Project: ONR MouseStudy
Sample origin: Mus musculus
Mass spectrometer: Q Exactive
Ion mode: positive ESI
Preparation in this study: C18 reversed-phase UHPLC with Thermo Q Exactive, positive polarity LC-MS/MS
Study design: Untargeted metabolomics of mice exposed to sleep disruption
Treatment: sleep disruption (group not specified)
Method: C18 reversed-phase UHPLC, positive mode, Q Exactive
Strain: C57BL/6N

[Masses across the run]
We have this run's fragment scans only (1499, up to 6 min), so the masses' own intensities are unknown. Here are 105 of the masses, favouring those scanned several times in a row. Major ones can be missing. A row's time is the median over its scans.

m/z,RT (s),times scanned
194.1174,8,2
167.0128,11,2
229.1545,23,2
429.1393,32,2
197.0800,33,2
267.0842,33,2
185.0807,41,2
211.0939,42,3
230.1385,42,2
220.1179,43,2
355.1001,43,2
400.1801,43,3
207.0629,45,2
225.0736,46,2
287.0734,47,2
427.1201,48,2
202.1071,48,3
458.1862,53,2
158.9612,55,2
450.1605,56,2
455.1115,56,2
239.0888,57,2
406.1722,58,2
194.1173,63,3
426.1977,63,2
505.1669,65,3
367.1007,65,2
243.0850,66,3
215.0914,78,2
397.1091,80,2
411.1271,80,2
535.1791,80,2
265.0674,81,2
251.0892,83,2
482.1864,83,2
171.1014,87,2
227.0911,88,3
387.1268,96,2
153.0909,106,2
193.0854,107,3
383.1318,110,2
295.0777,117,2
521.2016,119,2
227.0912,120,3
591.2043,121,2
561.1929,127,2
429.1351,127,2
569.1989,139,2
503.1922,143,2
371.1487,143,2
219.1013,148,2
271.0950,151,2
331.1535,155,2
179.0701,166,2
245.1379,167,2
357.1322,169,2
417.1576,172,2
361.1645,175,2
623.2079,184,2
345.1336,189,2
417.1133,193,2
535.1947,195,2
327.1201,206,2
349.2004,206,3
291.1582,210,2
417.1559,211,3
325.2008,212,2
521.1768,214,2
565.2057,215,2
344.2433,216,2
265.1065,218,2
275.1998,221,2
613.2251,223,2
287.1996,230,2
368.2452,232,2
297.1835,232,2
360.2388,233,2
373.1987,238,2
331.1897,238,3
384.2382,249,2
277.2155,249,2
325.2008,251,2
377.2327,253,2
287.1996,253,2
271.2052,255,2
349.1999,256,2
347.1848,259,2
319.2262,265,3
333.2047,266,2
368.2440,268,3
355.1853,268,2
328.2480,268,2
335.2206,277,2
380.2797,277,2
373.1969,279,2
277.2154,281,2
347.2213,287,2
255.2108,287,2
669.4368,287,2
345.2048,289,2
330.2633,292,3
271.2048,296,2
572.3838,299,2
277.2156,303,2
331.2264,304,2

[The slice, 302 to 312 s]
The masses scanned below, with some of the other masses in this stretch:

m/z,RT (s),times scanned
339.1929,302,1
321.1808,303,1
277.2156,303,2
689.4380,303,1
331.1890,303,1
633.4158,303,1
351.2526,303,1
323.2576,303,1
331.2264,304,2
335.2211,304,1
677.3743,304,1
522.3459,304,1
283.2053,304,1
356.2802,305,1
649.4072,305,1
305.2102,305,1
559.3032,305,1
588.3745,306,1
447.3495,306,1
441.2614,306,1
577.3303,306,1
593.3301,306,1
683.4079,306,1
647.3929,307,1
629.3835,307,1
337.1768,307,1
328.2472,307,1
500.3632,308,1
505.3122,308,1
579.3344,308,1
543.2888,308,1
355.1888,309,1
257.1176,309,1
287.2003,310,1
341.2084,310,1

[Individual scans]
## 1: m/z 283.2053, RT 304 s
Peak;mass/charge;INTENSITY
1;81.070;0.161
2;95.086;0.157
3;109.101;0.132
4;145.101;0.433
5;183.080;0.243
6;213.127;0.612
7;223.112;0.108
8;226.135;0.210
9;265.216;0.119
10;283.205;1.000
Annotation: Ion formula C20H27O+; adduct and structure open.
Possible structures for C20H28O2 [M+H-H2O]+ (probability): 0.12 CC(C)(O)c1ccc2c(c1)CCC1C(C)(C=O)CCCC21C; 0.07 dehydroabietic acid, CC(C)c1ccc2c(c1)CCC1C(C)(C(=O)O)CCCC21C; 0.03 CC(C)(O)c1ccc2c(c1)CCC1C(C)(C)C(=O)CCC21C; 0.78 something else
Peak formulas, by exact mass: 81.070: C6H9+; 95.086: C7H11+; 109.101: C8H13+; 145.101: C11H13+; 183.080: C13H11O+; 213.127: C15H17O+ loss of C5H10; 226.135: C16H18O+•; 283.205: precursor

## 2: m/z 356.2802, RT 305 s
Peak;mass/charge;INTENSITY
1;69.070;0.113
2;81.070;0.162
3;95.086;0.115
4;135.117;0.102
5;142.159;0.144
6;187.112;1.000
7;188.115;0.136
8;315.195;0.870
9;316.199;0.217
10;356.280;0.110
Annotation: Likely formula C20H34O4 ([M+NH4]+, ion C20H38NO4+). This scan alone may not settle the call.
Peak formulas, by exact mass: 69.070: C5H9+; 81.070: C6H9+; 95.086: C7H11+; 135.117: C10H15+; 187.112: C13H15O+; 356.280: precursor

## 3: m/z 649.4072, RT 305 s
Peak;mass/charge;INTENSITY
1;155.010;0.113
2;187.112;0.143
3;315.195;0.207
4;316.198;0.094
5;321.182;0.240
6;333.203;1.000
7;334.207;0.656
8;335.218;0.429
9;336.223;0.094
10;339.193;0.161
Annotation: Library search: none. No formula scored well.

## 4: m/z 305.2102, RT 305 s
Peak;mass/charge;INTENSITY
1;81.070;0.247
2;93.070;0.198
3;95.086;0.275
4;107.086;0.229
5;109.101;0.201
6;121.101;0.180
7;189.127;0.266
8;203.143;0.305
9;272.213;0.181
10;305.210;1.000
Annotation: Ion formula C19H29O3+; adduct and structure open.
Peak formulas, by exact mass: 81.070: C6H9+; 93.070: C7H9+; 95.086: C7H11+; 107.086: C8H11+; 109.101: C8H13+; 121.101: C9H13+; 189.127: C13H17O+; 203.143: C14H19O+; 305.210: precursor

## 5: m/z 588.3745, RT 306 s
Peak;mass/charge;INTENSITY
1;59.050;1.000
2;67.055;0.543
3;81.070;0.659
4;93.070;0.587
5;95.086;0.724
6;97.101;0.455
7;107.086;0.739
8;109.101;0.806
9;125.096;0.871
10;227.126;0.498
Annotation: Likely formula C30H50O10 ([M+NH4]+, ion C30H54NO10+).
Peak formulas, by exact mass: 59.050: C3H7O+; 67.055: C5H7+; 81.070: C6H9+; 93.070: C7H9+; 95.086: C7H11+; 97.101: C7H13+; 107.086: C8H11+; 109.101: C8H13+; 125.096: C8H13O+

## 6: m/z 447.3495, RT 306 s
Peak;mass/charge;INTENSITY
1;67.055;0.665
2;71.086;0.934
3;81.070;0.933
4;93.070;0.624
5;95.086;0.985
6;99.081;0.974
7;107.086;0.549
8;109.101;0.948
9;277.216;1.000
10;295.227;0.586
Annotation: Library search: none. No formula scored well. By mass alone: 109.101 C8H13+, 107.086 C8H11+, 99.081 C6H11O+, 95.086 C7H11+, 93.070 C7H9+, 81.070 C6H9+, 71.086 C5H11+, 67.055 C5H7+.

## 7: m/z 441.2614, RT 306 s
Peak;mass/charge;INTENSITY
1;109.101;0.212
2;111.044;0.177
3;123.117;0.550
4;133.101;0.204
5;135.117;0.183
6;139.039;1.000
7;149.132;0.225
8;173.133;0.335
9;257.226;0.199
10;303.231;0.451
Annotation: Likely formula C27H36O5 ([M+H]+, ion C27H37O5+).
Peak formulas, by exact mass: 109.101: C8H13+; 111.044: C6H7O2+; 123.117: C9H15+; 133.101: C10H13+; 135.117: C10H15+; 139.039: C7H7O3+; 149.132: C11H17+; 173.133: C13H17+; 257.226: C19H29+; 303.231: C20H31O2+

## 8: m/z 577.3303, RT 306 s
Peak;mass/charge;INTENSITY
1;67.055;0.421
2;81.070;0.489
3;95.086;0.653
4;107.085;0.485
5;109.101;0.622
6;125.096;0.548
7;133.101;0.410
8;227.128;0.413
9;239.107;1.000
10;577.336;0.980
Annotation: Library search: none. Formula candidates: C39H45O4+, score 0.46; C31H49N2O6S+, score 0.14. By mass alone: 133.101 C10H13+, 125.096 C8H13O+, 109.101 C8H13+, 107.085 C8H11+, 95.086 C7H11+, 81.070 C6H9+, 67.055 C5H7+.

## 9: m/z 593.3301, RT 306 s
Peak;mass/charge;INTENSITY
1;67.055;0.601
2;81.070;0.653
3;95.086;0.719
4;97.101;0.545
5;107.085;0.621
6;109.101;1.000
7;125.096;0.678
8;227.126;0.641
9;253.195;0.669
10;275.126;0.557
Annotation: Elutes with scan 5, and the two masses fit one molecule, C30H50O10, as [M+NH4]+ there and [M+Na]+ here. That would make the ion C30H50NaO10+.
Peak formulas, by exact mass: 67.055: C5H7+; 81.070: C6H9+; 95.086: C7H11+; 97.101: C7H13+; 107.085: C8H11+; 109.101: C8H13+; 125.096: C8H13O+; 227.126: C10H20NaO4+; 253.195: C19H25+; 275.126: C14H20NaO4+

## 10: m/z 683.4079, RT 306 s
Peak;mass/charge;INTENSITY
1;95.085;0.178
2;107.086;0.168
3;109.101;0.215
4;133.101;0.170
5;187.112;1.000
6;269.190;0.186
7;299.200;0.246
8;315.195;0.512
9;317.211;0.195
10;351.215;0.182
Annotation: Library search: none. No formula scored well. By mass alone: 133.101 C10H13+, 109.101 C8H13+, 107.086 C8H11+, 95.085 C7H11+.

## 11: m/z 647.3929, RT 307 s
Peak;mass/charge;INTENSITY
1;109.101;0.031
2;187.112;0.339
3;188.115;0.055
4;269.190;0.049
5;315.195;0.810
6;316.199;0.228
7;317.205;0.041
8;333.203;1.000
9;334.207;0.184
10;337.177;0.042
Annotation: Tentative composition C40H55O7+. This ion alone may not settle the call.

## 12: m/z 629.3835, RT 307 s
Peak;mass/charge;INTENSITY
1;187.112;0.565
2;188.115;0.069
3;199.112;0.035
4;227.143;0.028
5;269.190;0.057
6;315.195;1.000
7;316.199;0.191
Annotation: Ion formula C40H53O6+; adduct and structure open. Likely class: Prenol lipids.
Peak formulas, by exact mass: 187.112: C13H15O+; 269.190: C19H25O+; 315.195: C20H27O3+

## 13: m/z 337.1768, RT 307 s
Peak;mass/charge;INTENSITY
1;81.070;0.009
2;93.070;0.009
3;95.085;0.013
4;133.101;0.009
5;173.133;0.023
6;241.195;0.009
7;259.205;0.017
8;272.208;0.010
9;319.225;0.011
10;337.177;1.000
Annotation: Likely formula C20H26O3 ([M+Na]+, ion C20H26NaO3+).
Peak formulas, by exact mass: 81.070: C6H9+; 93.070: C7H9+; 95.085: C7H11+; 133.101: C10H13+; 173.133: C13H17+; 241.195: C18H25+ loss of C2HNaO3; 337.177: precursor

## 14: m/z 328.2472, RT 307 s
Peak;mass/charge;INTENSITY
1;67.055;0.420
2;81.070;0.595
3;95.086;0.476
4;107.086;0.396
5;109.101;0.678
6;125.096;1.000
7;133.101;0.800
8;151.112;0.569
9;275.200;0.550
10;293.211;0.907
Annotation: Ion formula C18H34NO4+; adduct and structure open.
Peak formulas, by exact mass: 67.055: C5H7+; 81.070: C6H9+; 95.086: C7H11+; 107.086: C8H11+; 109.101: C8H13+; 125.096: C8H13O+; 133.101: C10H13+; 151.112: C10H15O+; 275.200: C18H27O2+ loss of 2 H2O + NH3; 293.211: C18H29O3+ loss of H2O + NH3

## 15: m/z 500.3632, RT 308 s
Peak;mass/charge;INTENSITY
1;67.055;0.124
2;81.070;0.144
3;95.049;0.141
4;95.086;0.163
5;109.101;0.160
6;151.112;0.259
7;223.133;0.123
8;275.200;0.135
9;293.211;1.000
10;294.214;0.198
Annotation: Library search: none. No formula scored well. By mass alone: 151.112 C10H15O+, 109.101 C8H13+, 95.086 C7H11+, 95.049 C6H7O+, 81.070 C6H9+, 67.055 C5H7+.

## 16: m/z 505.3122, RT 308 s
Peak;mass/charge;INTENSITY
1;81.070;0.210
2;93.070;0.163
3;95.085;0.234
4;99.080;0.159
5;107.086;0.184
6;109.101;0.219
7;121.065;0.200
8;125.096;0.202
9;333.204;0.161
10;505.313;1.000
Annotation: Likely formula C24H50O8 ([M+K]+, ion C24H50KO8+). This ion alone may not settle the call.
Peak formulas, by exact mass: 81.070: C6H9+; 93.070: C7H9+; 95.085: C7H11+; 99.080: C6H11O+; 107.086: C8H11+; 109.101: C8H13+; 125.096: C8H13O+; 505.313: precursor

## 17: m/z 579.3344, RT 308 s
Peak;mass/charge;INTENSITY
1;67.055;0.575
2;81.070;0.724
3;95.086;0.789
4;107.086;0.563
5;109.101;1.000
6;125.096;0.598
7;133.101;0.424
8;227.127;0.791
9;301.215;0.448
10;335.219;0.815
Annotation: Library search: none. No formula scored well. By mass alone: 133.101 C10H13+, 109.101 C8H13+, 107.086 C8H11+, 95.086 C7H11+, 81.070 C6H9+, 67.055 C5H7+.

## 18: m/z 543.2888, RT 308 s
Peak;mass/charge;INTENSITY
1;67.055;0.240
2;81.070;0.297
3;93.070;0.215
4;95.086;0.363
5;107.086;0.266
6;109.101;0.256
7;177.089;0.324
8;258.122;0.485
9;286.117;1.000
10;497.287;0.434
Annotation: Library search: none. Formula candidates: C26H43N2O10+, score 0.48. By mass alone: 109.101 C8H13+, 107.086 C8H11+, 95.086 C7H11+, 93.070 C7H9+, 81.070 C6H9+, 67.055 C5H7+.

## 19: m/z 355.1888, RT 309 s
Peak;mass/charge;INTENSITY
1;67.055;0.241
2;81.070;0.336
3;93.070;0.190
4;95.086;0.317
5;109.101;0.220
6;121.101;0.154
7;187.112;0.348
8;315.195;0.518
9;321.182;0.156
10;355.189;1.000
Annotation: Likely formula C20H28O4 ([M+Na]+, ion C20H28NaO4+).
Peak formulas, by exact mass: 67.055: C5H7+; 81.070: C6H9+; 93.070: C7H9+; 95.086: C7H11+; 109.101: C8H13+; 121.101: C9H13+; 187.112: C13H15O+; 315.195: C20H27O3+ loss of HNaO; 355.189: precursor

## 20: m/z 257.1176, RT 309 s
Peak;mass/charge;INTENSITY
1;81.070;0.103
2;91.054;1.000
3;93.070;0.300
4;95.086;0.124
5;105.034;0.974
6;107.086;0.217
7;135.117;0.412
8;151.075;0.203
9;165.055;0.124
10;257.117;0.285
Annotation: Likely formula C16H16O3 ([M+H]+, ion C16H17O3+).
Peak formulas, by exact mass: 81.070: C6H9+; 91.054: C7H7+; 93.070: C7H9+; 95.086: C7H11+; 105.034: C7H5O+; 107.086: C8H11+; 151.075: C9H11O2+; 165.055: C9H9O3+ loss of C7H8; 257.117: precursor

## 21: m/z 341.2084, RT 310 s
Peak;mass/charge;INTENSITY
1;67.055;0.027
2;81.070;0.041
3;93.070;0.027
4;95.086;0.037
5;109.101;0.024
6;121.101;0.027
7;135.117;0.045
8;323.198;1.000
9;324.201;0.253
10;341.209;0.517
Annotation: Likely formula C20H30O3 ([M+Na]+, ion C20H30NaO3+).
Possible structures for C20H30O3 [M+Na]+ (probability): 0.06 12-Hydroxyabietic acid, CC(C)C1=CC2=CCC3C(C)(C(=O)O)CCCC3(C)C2CC1O; 0.06 (Ent-7alpha)-7-Hydroxy-8(14),15-pimaradien-19-oic acid, C=CC1(C)C=C2C(O)CC3C(C)(C(=O)O)CCCC3(C)C2CC1; 0.88 something else
Peak formulas, by exact mass: 81.070: C6H9+; 135.117: C10H15+; 323.198: C20H28NaO2+ loss of H2O; 341.209: precursor

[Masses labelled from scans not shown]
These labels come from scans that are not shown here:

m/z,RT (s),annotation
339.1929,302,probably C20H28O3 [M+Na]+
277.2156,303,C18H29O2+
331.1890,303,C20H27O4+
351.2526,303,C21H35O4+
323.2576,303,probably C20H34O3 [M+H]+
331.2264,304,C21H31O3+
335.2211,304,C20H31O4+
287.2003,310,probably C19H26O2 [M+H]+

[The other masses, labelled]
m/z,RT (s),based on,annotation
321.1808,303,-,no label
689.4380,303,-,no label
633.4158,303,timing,probably [2M+H]+ of the molecule that gives 339.1929 (C20H28O3)
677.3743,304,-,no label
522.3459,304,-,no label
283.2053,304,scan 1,C20H27O+
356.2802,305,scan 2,probably C20H34O4 [M+NH4]+
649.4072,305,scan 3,no label
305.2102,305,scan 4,C19H29O3+
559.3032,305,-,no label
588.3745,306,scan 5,probably C30H50O10 [M+NH4]+
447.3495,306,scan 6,no label
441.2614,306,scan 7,probably C27H36O5 [M+H]+
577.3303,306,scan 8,no label
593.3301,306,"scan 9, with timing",probably [M+Na]+ of the molecule that gives 588.3745 (C30H50O10)
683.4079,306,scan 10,no label
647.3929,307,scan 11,tentatively C40H55O7+
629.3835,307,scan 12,C40H53O6+
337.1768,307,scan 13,probably C20H26O3 [M+Na]+
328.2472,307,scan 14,C18H34NO4+
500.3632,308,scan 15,no label
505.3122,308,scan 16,probably C24H50O8 [M+K]+
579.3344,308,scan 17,no label
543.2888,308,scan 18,no label
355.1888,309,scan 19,probably C20H28O4 [M+Na]+
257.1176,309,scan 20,probably C16H16O3 [M+H]+
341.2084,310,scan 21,probably C20H30O3 [M+Na]+

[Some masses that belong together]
- At 302 s, 2 masses probably come from one molecule, C20H28O3: 339.1929 [M+Na]+ and 633.4158 [2M+H]+.
- At 306 s, 2 masses probably come from one molecule, C30H50O10: 588.3745 [M+NH4]+ and 593.3301 [M+Na]+.